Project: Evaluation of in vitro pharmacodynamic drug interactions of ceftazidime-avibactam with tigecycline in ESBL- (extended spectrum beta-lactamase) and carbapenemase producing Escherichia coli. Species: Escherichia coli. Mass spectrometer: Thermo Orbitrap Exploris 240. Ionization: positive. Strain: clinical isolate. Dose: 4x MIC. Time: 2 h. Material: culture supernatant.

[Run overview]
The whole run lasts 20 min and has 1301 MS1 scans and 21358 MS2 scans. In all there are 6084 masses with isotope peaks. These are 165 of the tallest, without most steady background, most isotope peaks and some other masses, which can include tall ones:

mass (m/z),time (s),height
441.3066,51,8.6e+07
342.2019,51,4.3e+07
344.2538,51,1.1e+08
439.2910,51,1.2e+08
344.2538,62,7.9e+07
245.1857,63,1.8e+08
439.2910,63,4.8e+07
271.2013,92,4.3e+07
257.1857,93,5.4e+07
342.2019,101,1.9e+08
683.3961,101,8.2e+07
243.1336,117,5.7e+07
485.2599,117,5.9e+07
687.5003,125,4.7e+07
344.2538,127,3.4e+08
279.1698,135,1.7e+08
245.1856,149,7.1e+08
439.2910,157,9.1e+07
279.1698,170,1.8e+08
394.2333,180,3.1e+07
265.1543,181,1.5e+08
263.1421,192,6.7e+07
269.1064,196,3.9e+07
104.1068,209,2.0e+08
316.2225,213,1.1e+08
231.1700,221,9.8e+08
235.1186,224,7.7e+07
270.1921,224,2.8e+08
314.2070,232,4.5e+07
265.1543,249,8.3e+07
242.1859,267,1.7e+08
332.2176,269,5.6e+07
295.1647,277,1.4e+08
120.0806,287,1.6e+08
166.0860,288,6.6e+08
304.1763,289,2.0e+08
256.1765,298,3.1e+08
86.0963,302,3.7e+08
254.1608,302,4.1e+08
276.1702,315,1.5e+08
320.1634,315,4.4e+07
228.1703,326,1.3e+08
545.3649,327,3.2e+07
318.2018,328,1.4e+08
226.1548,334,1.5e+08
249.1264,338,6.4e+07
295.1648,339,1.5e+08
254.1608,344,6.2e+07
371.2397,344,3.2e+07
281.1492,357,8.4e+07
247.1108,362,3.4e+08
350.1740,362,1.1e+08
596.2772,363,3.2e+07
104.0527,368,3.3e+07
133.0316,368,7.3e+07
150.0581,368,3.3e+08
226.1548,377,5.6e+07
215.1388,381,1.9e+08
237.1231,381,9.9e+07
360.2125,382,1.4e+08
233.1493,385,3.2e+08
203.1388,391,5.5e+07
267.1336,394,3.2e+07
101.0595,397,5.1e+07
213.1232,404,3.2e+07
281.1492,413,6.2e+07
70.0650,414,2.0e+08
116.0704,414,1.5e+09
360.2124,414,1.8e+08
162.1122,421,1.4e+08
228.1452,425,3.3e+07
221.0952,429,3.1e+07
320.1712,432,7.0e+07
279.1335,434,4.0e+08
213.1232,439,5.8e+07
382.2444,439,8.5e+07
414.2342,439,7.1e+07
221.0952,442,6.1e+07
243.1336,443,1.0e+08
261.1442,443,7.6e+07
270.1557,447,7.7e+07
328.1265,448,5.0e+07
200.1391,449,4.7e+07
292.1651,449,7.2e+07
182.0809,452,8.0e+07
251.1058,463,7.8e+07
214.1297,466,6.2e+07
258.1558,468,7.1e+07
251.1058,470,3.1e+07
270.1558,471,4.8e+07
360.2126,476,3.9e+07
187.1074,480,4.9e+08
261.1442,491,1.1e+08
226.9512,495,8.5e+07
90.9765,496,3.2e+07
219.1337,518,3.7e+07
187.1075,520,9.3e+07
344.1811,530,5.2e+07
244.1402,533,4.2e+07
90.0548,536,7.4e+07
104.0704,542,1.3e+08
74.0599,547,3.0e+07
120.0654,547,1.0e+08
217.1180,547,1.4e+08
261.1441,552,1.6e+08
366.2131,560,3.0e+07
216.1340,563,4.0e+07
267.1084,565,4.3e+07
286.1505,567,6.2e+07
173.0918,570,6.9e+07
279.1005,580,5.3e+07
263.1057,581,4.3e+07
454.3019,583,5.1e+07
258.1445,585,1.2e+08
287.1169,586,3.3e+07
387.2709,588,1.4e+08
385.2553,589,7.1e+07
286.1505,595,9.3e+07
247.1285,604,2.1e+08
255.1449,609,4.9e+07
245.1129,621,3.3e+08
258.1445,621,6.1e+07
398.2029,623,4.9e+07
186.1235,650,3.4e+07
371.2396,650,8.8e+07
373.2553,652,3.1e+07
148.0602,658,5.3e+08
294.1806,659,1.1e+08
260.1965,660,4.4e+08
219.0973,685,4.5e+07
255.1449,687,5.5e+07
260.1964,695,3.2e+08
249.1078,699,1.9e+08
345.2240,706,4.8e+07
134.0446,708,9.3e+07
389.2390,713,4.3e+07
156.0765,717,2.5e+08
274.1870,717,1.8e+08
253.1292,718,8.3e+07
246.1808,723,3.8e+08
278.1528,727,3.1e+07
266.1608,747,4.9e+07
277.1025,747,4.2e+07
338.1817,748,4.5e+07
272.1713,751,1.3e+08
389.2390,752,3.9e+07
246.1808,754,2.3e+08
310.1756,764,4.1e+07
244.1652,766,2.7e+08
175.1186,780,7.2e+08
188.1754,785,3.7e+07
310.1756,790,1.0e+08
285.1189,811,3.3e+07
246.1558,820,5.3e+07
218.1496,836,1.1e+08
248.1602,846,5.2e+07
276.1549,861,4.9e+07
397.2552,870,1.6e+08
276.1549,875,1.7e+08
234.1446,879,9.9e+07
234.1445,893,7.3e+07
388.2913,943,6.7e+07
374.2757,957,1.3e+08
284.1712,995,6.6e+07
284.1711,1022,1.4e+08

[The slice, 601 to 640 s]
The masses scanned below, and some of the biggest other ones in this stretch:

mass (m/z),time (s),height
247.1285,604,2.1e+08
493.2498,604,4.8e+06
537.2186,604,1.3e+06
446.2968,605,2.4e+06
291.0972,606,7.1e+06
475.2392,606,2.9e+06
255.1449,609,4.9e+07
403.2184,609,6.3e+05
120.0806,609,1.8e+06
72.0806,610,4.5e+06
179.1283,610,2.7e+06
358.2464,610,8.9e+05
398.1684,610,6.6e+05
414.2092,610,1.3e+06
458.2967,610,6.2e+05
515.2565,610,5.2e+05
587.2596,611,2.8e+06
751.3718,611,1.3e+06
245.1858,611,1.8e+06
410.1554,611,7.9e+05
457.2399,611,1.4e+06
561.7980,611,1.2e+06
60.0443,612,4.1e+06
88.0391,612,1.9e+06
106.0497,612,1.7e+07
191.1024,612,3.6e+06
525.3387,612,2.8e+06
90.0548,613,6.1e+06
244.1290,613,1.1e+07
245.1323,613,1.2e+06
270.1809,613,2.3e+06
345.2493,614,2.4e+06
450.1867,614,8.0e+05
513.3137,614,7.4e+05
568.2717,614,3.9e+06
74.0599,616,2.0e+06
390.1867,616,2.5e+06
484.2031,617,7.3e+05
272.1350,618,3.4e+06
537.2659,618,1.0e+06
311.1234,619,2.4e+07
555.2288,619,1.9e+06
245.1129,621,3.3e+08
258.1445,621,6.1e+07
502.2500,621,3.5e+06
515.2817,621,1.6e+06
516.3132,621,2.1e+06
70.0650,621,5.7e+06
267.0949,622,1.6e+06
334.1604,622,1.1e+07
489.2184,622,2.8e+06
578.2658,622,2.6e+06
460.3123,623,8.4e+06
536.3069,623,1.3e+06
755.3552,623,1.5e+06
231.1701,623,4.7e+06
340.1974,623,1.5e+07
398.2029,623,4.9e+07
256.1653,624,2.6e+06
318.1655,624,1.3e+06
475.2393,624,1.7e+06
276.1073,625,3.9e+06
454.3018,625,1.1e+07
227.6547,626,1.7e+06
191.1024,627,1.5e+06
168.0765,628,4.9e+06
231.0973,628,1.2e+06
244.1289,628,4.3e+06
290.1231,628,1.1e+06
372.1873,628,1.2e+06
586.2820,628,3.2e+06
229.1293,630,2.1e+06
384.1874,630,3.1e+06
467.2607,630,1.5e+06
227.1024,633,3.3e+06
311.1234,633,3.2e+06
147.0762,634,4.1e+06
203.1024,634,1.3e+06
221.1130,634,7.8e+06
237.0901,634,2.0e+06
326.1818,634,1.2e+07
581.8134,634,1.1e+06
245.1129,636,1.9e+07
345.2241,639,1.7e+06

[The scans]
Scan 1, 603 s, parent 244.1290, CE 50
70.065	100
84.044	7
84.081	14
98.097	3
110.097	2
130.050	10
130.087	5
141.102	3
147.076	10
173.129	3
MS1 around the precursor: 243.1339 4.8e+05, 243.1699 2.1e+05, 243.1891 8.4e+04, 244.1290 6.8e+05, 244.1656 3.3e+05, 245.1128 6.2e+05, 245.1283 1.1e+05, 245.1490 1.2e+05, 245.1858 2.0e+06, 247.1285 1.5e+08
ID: Likely Pro-Gln, NC(=O)CCC(NC(=O)C1CCCN1)C(=O)O or a close isomer (C10H17N3O4, [M+H]+). (p = 0.80). Likely class: Carboxylic acids and derivatives.
Peaks: 70.065 C4H8N+ | 84.044 C4H6NO+ | 84.081 C5H10N+ | 130.050 C5H8NO3+ | 130.087 C6H12NO2+ | 147.076 C5H11N2O3+

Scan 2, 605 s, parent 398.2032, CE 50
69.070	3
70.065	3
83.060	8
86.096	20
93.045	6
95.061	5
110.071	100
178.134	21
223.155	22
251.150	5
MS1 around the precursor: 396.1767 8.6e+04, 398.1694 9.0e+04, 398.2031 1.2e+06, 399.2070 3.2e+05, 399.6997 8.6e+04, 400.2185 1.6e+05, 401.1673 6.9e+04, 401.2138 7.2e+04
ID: Tentatively CCC(C)C(NC(=O)C(N)Cc1cnc[nH]1)C(=O)NC(CCC(=O)O)C(=O)O or a related isomer (C17H27N5O6, [M+H]+). (p = 0.52). Likely class: Polypeptides.
Peaks: 83.060 C4H7N2+ | 86.096 C5H12N+ | 93.045 C5H5N2+ | 95.061 C5H7N2+ | 110.071 C5H8N3+ | 178.134 C10H16N3+ | 223.155 C11H19N4O+ | 251.150 C12H19N4O2+
Candidates for C17H27N5O6 [M+H]+, with the chance of each: CCC(C)C(NC(=O)C(N)Cc1cnc[nH]1)C(=O)NC(CCC(=O)O)C(=O)O, p=0.40 | CC(C)CC(NC(=O)C(N)Cc1cnc[nH]1)C(=O)NC(CCC(=O)O)C(=O)O, p=0.08 | other, p=0.52

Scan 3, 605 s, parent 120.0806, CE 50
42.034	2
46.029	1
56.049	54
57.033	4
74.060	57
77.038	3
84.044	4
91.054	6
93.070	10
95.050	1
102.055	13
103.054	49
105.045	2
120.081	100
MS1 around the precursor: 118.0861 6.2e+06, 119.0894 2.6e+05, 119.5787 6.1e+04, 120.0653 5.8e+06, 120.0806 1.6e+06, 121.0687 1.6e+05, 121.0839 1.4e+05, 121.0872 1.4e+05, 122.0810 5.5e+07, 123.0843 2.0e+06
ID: Ion formula C8H10N+; adduct and structure open. Possibly formed in the source. (p = 1.00) The spectrum may be mixed.
Peaks: 56.049 C3H6N+ | 77.038 C6H5+ | 91.054 C7H7+ | 93.070 C7H9+ | 103.054 C8H7+ | 120.081 C8H10N+ precursor

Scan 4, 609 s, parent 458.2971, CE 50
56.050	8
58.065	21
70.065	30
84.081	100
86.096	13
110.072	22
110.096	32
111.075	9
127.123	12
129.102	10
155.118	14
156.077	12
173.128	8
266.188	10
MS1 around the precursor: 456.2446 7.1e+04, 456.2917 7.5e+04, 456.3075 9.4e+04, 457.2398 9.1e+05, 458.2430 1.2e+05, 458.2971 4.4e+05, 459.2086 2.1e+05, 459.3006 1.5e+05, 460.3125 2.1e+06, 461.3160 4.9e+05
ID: Ranked ion formulas (unconfirmed): C21H40N5O6+ 0.50. If right, neutral C21H39N5O6, [M+H]+. Under C21H40N5O6+: assigned ions: 173.128 C8H17N2O2+, 156.077 C6H10N3O2+, 155.118 C8H15N2O+, 129.102 C6H13N2O+, 127.123 C7H15N2+, 110.096 C7H12N+, 110.072 C5H8N3+, 86.096 C5H12N+, 84.081 C5H10N+, 70.065 C4H8N+, 58.065 C3H8N+, 56.050 C3H6N+.

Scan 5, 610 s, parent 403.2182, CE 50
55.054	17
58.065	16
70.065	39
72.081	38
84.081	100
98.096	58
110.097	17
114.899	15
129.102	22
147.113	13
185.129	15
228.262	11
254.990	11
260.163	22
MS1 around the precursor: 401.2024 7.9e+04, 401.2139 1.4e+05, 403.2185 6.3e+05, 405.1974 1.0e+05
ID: Likely formula C17H30N4O7 ([M+H]+, ion C17H31N4O7+). (p = 0.75).
Peaks: 55.054 C4H7+ | 58.065 C3H8N+ | 70.065 C4H8N+ | 72.081 C4H10N+ | 84.081 C5H10N+ | 98.096 C6H12N+ | 110.097 C7H12N+ | 129.102 C6H13N2O+ | 147.113 C6H15N2O2+ | 185.129 C9H17N2O2+ | 260.163 C14H20N4O+•

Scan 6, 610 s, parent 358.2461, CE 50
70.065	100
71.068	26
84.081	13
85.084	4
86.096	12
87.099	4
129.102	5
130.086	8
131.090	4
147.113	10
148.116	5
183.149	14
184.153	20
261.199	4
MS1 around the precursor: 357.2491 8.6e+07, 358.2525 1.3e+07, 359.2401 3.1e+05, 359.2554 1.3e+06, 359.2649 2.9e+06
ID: Fragments with one fitting formula: 147.113 C6H15N2O2+, 130.086 C6H12NO2+, 86.096 C5H12N+, 84.081 C5H10N+, 70.065 C4H8N+. Possible markers: 70.065 (proline immonium). The spectrum may be mixed.

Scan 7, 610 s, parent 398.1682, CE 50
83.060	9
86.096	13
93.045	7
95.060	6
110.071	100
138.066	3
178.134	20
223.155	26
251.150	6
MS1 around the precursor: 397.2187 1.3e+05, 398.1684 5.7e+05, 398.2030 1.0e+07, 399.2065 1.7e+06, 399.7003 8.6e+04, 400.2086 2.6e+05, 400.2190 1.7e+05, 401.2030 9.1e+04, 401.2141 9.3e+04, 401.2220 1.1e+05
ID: Fragments with one fitting formula: 110.071 C5H8N3+, 95.060 C5H7N2+, 93.045 C5H5N2+, 86.096 C5H12N+, 83.060 C4H7N2+. Possible markers: 110.071 (histidine immonium). The spectrum may be mixed.

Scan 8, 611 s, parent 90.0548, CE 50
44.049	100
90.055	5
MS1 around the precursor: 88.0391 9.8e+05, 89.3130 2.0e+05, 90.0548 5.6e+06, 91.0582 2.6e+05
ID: Ion formula C3H8NO2+; adduct and structure open. This scan alone may not settle the call. (p = 0.98).
Peaks: 44.049 C2H6N+ | 90.055 C3H8NO2+ precursor
Candidates for C3H7NO2 [M+H]+, with the chance of each: Alanine, CC(N)C(=O)O, p=0.10 | Sarcosine, CNCC(=O)O, p=0.04 | beta-Alanine, NCCC(=O)O, p=0.03 | other, p=0.83

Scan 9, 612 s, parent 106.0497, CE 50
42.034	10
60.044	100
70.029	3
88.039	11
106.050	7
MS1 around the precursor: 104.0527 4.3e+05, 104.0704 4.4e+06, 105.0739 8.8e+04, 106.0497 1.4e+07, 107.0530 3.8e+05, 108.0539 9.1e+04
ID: [M+H]+ of C3H7NO3, probably SERINE, NC(CO)C(=O)O. (p = 0.72). Likely class: Carboxylic acids and derivatives.
Peaks: 42.034 C2H4N+ | 60.044 C2H6NO+ | 88.039 C3H6NO2+ | 106.050 C3H8NO3+ precursor
Candidates for C3H7NO3 [M+H]+, with the chance of each: SERINE, NC(CO)C(=O)O, p=0.72 | other, p=0.28

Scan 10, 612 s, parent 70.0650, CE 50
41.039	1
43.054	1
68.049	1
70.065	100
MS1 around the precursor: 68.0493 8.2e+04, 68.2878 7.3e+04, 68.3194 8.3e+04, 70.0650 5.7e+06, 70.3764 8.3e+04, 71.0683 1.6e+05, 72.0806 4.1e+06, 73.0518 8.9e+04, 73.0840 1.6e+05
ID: Ion formula C4H8N+; adduct and structure open. (p = 0.99).
Peaks: 41.039 C3H5+ | 43.054 C3H7+ | 70.065 C4H8N+ precursor

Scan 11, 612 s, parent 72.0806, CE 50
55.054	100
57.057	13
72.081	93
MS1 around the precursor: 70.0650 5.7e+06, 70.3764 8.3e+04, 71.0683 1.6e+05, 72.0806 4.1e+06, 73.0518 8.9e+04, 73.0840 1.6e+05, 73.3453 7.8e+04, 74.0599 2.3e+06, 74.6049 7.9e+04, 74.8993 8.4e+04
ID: Ion formula C4H10N+; adduct and structure open. Possibly formed in the source. (p = 1.00).
Peaks: 55.054 C4H7+ | 72.081 C4H10N+ precursor

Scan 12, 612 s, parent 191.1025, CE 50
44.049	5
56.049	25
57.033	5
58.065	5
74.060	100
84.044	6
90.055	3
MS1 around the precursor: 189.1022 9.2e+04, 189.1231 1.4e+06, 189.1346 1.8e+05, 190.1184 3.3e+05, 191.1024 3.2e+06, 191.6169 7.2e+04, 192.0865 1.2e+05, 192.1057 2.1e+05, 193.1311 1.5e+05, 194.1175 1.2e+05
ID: Tentatively H-thr-ala-oh, CC(NC(=O)C(N)C(C)O)C(=O)O or a related isomer (C7H14N2O4, [M+H]+). (p = 0.65). Likely class: Carboxylic acids and derivatives.
Peaks: 44.049 C2H6N+ | 56.049 C3H6N+ | 57.033 C3H5O+ | 58.065 C3H8N+ | 74.060 C3H8NO+ | 84.044 C4H6NO+

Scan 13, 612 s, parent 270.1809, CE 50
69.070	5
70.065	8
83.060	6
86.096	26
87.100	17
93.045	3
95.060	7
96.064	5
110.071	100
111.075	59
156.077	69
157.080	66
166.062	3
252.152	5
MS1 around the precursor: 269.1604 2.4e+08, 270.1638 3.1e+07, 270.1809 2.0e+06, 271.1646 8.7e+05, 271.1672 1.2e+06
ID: Ion formula C13H24N3O3+; adduct and structure open. (p = 0.92) Likely class: Carboxylic acids and derivatives. This scan alone may not settle the call. The spectrum may be mixed.
Peaks: 69.070 C5H9+ | 70.065 C4H8N+ | 83.060 C4H7N2+ | 86.096 C5H12N+ | 95.060 C5H7N2+ | 110.071 C5H8N3+ | 156.077 C6H10N3O2+

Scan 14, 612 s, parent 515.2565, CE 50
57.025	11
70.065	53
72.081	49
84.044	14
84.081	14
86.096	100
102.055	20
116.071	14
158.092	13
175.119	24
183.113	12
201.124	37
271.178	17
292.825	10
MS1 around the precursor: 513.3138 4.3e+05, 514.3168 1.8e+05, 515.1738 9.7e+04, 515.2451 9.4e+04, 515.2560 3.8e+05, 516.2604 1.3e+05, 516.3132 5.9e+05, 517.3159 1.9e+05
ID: Fragments with one fitting formula: 158.092 C6H12N3O2+, 116.071 C5H10NO2+, 102.055 C4H8NO2+, 86.096 C5H12N+, 84.081 C5H10N+, 84.044 C4H6NO+, 72.081 C4H10N+, 70.065 C4H8N+. Possible markers: 86.096 (leucine or isoleucine immonium), 70.065 (proline immonium).

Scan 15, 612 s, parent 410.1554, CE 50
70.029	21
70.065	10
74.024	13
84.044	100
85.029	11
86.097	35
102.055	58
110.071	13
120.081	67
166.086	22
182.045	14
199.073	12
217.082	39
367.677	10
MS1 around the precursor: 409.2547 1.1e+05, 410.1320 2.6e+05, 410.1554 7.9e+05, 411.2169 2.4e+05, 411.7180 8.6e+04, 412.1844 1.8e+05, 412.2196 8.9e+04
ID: Likely formula C18H23N3O8 ([M+H]+, ion C18H24N3O8+). (p = 0.98).
Peaks: 70.029 C3H4NO+ | 70.065 C4H8N+ | 74.024 C2H4NO2+ | 84.044 C4H6NO+ | 85.029 C4H5O2+ | 86.097 C5H12N+ | 102.055 C4H8NO2+ | 110.071 C5H8N3+ | 120.081 C8H10N+ | 166.086 C9H12NO2+ | 182.045 C8H8NO4+ | 199.073 C11H9N3O+• | 217.082 C8H13N2O5+

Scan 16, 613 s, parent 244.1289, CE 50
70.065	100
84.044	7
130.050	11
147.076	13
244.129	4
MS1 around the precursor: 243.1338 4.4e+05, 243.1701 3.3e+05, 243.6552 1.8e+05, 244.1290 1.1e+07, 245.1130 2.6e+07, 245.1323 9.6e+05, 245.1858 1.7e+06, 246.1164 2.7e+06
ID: Likely Pro-Gln, NC(=O)CCC(NC(=O)C1CCCN1)C(=O)O or a close isomer (C10H17N3O4, [M+H]+). (p = 0.83). Likely class: Carboxylic acids and derivatives.
Peaks: 70.065 C4H8N+ | 84.044 C4H6NO+ | 130.050 C5H8NO3+ | 147.076 C5H11N2O3+ | 244.129 C10H18N3O4+ precursor

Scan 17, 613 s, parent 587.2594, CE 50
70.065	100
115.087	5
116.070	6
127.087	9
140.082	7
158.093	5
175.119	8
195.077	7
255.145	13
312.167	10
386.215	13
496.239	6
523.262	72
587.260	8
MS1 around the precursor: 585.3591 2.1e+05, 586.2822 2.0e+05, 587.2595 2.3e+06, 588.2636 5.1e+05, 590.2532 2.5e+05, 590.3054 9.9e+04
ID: Likely formula C23H38N8O8S ([M+H]+, ion C23H39N8O8S+). (p = 0.80). Likely class: Polypeptides.
Peaks: 70.065 C4H8N+ | 115.087 C5H11N2O+ | 116.070 C5H10NO2+ | 127.087 C6H11N2O+ | 140.082 C6H10N3O+ | 158.093 C6H12N3O2+ | 175.119 C6H15N4O2+ | 312.167 C13H22N5O4+ | 386.215 C15H28N7O5+ | 496.239 C22H34N5O8+ | 523.262 C22H35N8O7+ | 587.260 C23H39N8O8S+ precursor
Candidates for C23H38N8O8S [M+H]+, with the chance of each: CS(=O)CCC(NC(=O)C1CCC(=O)N1)C(=O)NCC(=O)N1CCCC1C(=O)NC(CCCNC(=N)N)C(=O)O (in silico), p=0.16 | other, p=0.84

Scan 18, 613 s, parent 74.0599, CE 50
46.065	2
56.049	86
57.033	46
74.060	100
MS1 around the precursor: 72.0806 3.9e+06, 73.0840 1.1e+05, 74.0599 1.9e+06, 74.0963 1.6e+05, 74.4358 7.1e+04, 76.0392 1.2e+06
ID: Ion formula C3H8NO+; adduct and structure open. Possibly formed in the source. (p = 1.00).
Peaks: 56.049 C3H6N+ | 57.033 C3H5O+ | 74.060 C3H8NO+ precursor

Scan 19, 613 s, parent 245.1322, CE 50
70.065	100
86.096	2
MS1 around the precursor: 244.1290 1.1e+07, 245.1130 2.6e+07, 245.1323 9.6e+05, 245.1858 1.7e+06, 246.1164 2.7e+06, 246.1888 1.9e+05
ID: Likely Pro-Gln, NC(=O)CCC(NC(=O)C1CCCN1)C(=O)O or a close isomer (C10H17N3O4, [M+H]+). (p = 0.78) Likely class: Carboxylic acids and derivatives. What was isolated is the M+1 isotope of that ion. The spectrum may be mixed.

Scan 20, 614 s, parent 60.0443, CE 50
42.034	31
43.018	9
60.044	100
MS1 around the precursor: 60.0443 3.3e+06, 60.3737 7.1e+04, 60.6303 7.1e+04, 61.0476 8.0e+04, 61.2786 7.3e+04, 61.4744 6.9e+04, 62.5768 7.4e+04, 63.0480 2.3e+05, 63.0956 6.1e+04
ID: Elutes with scan 9, which has this ion among its fragments, so it may be a piece broken off in the ion source. Going by this scan only: Ion formula C2H6NO+; adduct and structure open. Possibly formed in the source. (p = 0.99).
Peaks: 42.034 C2H4N+ | 43.018 C2H3O+ | 60.044 C2H6NO+ precursor

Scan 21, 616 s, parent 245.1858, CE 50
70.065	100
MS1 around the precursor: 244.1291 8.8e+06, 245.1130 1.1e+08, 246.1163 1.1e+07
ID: Likely formula C12H24N2O3 ([M+H]+, ion C12H25N2O3+). (p = 0.77) The spectrum may be mixed.
Peaks: 70.065 C4H8N+

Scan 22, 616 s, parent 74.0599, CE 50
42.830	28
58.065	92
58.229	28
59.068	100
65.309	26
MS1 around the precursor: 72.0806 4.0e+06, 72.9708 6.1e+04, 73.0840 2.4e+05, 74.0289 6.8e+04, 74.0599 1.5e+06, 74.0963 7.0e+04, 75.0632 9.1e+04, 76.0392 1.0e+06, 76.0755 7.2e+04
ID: Ion formula C3H8NO+; adduct and structure open. This scan alone may not settle the call. Much of the strong signal is not assigned to this ion.

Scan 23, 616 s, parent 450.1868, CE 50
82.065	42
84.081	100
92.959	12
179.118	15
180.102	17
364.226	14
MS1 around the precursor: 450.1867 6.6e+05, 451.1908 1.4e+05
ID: Ranked ion formulas (unconfirmed): C21H28N3O8+ 0.67. If right, neutral C21H27N3O8, [M+H]+. Under C21H28N3O8+: fragments: 180.102 C10H14NO2+, 179.118 C10H15N2O+, 84.081 C5H10N+, 82.065 C5H8N+.

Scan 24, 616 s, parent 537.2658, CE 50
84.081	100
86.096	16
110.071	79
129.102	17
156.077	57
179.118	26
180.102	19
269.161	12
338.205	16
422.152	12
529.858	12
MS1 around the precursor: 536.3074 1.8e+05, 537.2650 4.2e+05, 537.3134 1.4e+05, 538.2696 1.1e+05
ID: Fragments with one fitting formula: 156.077 C6H10N3O2+, 129.102 C6H13N2O+, 110.071 C5H8N3+, 86.096 C5H12N+, 84.081 C5H10N+. Possible markers: 110.071 (histidine immonium), 86.096 (leucine or isoleucine immonium), 84.081 (lysine or pipecolate immonium).

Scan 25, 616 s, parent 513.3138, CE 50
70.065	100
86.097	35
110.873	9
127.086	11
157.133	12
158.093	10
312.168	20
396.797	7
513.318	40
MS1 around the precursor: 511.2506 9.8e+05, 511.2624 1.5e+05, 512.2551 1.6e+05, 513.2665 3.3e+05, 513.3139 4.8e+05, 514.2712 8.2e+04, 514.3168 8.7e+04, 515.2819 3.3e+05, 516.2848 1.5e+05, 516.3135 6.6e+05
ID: Likely formula C22H40N8O6 ([M+H]+, ion C22H41N8O6+). (p = 0.85). Likely class: Polypeptides.
Peaks: 70.065 C4H8N+ | 86.097 C5H12N+ | 127.086 C6H11N2O+ | 157.133 C8H17N2O+ | 312.168 C15H24N2O5+• | 513.318 C22H41N8O6+ precursor

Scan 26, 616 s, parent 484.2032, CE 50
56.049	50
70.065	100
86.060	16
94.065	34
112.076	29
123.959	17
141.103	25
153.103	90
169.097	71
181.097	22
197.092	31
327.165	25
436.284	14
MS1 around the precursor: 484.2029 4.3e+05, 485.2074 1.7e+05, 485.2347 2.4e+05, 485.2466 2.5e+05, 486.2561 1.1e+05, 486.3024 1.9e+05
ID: Fragments with one fitting formula: 169.097 C8H13N2O2+, 112.076 C6H10NO+, 94.065 C6H8N+, 86.060 C4H8NO+, 70.065 C4H8N+, 56.049 C3H6N+. Possible markers: 70.065 (proline immonium).

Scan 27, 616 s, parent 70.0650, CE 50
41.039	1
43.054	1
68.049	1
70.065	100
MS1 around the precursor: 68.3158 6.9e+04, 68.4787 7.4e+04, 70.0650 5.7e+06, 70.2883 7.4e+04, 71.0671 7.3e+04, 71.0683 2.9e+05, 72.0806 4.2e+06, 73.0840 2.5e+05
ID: Ion formula C4H8N+; adduct and structure open. Possibly formed in the source. (p = 0.99).
Peaks: 41.039 C3H5+ | 43.054 C3H7+ | 70.065 C4H8N+ precursor

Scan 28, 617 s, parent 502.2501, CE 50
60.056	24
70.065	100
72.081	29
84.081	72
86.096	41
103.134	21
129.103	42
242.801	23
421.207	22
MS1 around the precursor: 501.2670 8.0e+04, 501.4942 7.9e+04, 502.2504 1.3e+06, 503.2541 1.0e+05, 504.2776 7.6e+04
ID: Tentative composition C21H36N5O9+. (p = 0.68).
Peaks: 70.065 C4H8N+ | 72.081 C4H10N+ | 84.081 C5H10N+ | 86.096 C5H12N+ | 129.103 C6H13N2O+ | 421.207 C20H29N4O6+

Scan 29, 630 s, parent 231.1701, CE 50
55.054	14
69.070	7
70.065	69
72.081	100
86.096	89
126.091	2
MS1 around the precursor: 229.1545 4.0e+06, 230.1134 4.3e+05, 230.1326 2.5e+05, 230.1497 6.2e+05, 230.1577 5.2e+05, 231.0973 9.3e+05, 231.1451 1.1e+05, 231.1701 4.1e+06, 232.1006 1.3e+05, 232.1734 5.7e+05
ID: [M+H]+ of C11H22N2O3. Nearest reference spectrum ValylIsoleucine, CCC(C)C(NC(=O)C(N)C(C)C)C(=O)O; the fit is partial, so an isomer is as likely. (Organic acids and derivatives / Carboxylic acids and derivatives).
Peaks: 55.054 C4H7+ | 70.065 C4H8N+ | 72.081 C4H10N+ | 86.096 C5H12N+

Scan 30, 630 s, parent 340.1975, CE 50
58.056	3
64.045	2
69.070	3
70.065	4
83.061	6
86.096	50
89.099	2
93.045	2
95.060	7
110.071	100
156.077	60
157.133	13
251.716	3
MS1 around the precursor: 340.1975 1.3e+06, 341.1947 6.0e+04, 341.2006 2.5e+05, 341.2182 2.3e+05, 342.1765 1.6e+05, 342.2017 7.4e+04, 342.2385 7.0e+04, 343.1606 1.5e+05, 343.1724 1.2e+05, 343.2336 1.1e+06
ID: Likely formula C15H25N5O4 ([M+H]+, ion C15H26N5O4+). (p = 1.00). Likely class: Polypeptides.
Peaks: 83.061 C4H7N2+ | 86.096 C5H12N+ | 95.060 C5H7N2+ | 110.071 C5H8N3+ | 156.077 C6H10N3O2+ | 157.133 C8H17N2O+
Candidates for C15H25N5O4 [M+H]+, with the chance of each: CCC(C)C(NC(=O)C(C)N)C(=O)NC(Cc1cnc[nH]1)C(=O)O, p=0.46 | CC(C)CC(NC(=O)C(C)N)C(=O)NC(Cc1cnc[nH]1)C(=O)O, p=0.05 | other, p=0.49

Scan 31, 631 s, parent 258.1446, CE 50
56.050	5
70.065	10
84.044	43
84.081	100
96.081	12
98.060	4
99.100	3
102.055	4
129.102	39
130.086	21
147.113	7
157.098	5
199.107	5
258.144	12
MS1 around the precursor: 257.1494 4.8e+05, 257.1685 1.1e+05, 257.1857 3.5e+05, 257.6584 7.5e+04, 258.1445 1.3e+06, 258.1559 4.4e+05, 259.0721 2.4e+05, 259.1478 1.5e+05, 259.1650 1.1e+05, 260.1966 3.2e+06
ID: Ion formula C11H20N3O4+; adduct and structure open. (p = 1.00). Likely class: Carboxylic acids and derivatives.
Peaks: 56.050 C3H6N+ | 70.065 C4H8N+ | 84.044 C4H6NO+ | 84.081 C5H10N+ | 96.081 C6H10N+ | 102.055 C4H8NO2+ | 129.102 C6H13N2O+ | 130.086 C6H12NO2+ | 147.113 C6H15N2O2+ | 157.098 C7H13N2O2+ | 199.107 C9H15N2O3+ | 258.144 C11H20N3O4+ precursor

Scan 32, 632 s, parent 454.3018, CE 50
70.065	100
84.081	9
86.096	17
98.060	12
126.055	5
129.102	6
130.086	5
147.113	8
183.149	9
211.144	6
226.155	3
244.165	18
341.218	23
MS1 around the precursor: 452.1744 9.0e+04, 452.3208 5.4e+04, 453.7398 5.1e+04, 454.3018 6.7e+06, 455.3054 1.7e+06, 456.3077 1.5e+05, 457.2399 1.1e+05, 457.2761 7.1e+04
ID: Likely formula C22H39N5O5 ([M+H]+, ion C22H40N5O5+). (p = 1.00). Likely class: Polypeptides.
Peaks: 70.065 C4H8N+ | 84.081 C5H10N+ | 86.096 C5H12N+ | 98.060 C5H8NO+ | 126.055 C6H8NO2+ | 129.102 C6H13N2O+ | 130.086 C6H12NO2+ | 147.113 C6H15N2O2+ | 183.149 C10H19N2O+ | 211.144 C11H19N2O2+ | 244.165 C11H22N3O3+ | 341.218 C16H29N4O4+
Candidates for C22H39N5O5 [M+H]+, with the chance of each: CCC(C)C(N)C(=O)N1CCCC1C(=O)N1CCCC1C(=O)NC(CCCCN)C(=O)O (in silico), p=0.20 | other, p=0.80

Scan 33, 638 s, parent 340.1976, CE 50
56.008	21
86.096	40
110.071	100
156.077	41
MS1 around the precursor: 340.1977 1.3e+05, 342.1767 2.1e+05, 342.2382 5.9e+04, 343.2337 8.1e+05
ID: Likely formula C15H25N5O4 ([M+H]+, ion C15H26N5O4+). (p = 0.98). Likely class: Polypeptides.
Peaks: 86.096 C5H12N+ | 110.071 C5H8N3+ | 156.077 C6H10N3O2+
Candidates for C15H25N5O4 [M+H]+, with the chance of each: CCC(C)C(NC(=O)C(C)N)C(=O)NC(Cc1cnc[nH]1)C(=O)O, p=0.46 | CC(C)CC(NC(=O)C(C)N)C(=O)NC(Cc1cnc[nH]1)C(=O)O, p=0.05 | other, p=0.49

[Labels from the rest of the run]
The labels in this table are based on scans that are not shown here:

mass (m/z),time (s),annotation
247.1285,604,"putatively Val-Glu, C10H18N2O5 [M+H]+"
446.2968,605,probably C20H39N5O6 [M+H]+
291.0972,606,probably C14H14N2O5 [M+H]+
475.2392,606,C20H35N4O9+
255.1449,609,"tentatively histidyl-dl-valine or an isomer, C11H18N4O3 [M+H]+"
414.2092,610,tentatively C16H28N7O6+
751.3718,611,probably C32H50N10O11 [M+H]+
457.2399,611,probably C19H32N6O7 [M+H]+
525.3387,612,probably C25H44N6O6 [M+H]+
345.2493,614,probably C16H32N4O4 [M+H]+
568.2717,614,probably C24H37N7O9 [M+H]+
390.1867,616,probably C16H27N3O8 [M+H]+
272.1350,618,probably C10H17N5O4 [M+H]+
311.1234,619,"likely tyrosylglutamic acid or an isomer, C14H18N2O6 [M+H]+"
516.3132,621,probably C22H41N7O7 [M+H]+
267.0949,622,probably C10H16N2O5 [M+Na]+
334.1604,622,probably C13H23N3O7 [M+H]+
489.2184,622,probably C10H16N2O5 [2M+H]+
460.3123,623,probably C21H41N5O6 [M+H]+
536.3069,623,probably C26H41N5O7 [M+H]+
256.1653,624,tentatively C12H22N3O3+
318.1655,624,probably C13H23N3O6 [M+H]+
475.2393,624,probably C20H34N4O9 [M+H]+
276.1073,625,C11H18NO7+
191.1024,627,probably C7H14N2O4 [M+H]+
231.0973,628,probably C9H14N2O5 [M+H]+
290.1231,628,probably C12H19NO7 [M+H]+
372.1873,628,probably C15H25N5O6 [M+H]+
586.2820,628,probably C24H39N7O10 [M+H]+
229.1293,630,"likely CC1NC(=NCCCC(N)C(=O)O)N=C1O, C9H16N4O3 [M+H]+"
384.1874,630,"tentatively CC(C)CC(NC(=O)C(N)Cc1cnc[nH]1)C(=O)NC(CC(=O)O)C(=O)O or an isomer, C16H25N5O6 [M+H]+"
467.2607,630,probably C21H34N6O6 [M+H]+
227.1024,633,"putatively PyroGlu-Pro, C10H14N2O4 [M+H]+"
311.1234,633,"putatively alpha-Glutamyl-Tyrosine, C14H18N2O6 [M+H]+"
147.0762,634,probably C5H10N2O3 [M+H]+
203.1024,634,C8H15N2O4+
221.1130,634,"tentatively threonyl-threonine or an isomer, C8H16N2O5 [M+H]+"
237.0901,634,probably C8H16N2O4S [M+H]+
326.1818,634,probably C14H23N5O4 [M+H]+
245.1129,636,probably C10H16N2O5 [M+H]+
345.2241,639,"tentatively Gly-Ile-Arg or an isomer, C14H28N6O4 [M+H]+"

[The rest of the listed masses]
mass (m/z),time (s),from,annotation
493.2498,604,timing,probably [2M+H]+ of the molecule that gives 247.1285 (putatively Val-Glu)
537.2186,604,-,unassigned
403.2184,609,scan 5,probably C17H30N4O7 [M+H]+
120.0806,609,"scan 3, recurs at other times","C8H10N+ (the spectrum may be mixed) (perhaps background, or a peak's tail)"
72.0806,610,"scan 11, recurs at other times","C4H10N+ (perhaps background, or a peak's tail)"
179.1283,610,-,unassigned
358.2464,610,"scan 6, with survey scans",probably an isotope peak of 357.2491
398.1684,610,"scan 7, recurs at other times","unassigned (perhaps background, or a peak's tail)"
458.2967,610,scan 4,unassigned
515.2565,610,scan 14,unassigned
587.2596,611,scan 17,probably C23H38N8O8S [M+H]+
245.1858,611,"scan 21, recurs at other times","probably C12H24N2O3 [M+H]+ (the spectrum may be mixed) (perhaps background, or a peak's tail)"
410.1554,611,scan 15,probably C18H23N3O8 [M+H]+
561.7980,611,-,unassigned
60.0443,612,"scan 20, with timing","C2H6NO+, probably an in-source fragment of the molecule that gives 106.0497 (likely SERINE)"
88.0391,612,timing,probably [M+H-H2O]+ of the molecule that gives 106.0497 (likely SERINE)
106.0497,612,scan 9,"likely SERINE, C3H7NO3 [M+H]+"
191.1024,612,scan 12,"tentatively H-thr-ala-oh or an isomer, C7H14N2O4 [M+H]+"
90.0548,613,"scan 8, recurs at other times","probably C3H8NO2+ (perhaps background, or a peak's tail)"
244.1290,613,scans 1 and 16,"likely Pro-Gln or an isomer, C10H17N3O4 [M+H]+"
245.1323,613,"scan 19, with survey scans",probably an isotope peak of 244.1290
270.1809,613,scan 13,probably C13H24N3O3+ (the spectrum may be mixed)
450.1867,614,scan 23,unassigned
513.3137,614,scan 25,probably C22H40N8O6 [M+H]+
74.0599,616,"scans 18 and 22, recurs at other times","C3H8NO+ (perhaps background, or a peak's tail)"
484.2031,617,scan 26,unassigned
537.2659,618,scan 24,unassigned
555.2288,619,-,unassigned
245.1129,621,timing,probably [M+H]+ of the molecule that gives 267.0949 (C10H16N2O5)
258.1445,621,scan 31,C11H20N3O4+
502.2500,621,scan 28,tentatively C21H36N5O9+
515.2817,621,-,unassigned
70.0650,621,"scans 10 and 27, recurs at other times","C4H8N+ (perhaps background, or a peak's tail)"
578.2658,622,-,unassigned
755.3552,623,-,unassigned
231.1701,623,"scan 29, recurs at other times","tentatively ValylIsoleucine or an isomer, C11H22N2O3 [M+H]+ (perhaps background, or a peak's tail)"
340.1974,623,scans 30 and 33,probably C15H25N5O4 [M+H]+
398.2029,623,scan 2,"tentatively CCC(C)C(NC(=O)C(N)Cc1cnc[nH]1)C(=O)NC(CCC(=O)O)C(=O)O or an isomer, C17H27N5O6 [M+H]+"
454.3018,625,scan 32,probably C22H39N5O5 [M+H]+
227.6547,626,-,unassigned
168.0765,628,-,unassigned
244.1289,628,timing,probably [M+NH4]+ of the molecule that gives 227.1024 (putatively PyroGlu-Pro)
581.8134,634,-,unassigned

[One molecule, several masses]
- At 604 s, 2 masses probably come from one molecule, putatively Val-Glu (C10H18N2O5): 247.1285 [M+H]+ and 493.2498 [2M+H]+.
- At 612 s, 3 masses probably come from one molecule, likely SERINE (C3H7NO3): 106.0497 [M+H]+, 88.0391 [M+H-H2O]+ and 60.0443 fragment.
- At 622 s, 2 masses probably come from one molecule, C10H16N2O5: 267.0949 [M+Na]+ and 245.1129 [M+H]+.
- At 633 s, 2 masses probably come from one molecule, putatively PyroGlu-Pro (C10H14N2O4): 227.1024 [M+H]+ and 244.1289 [M+NH4]+.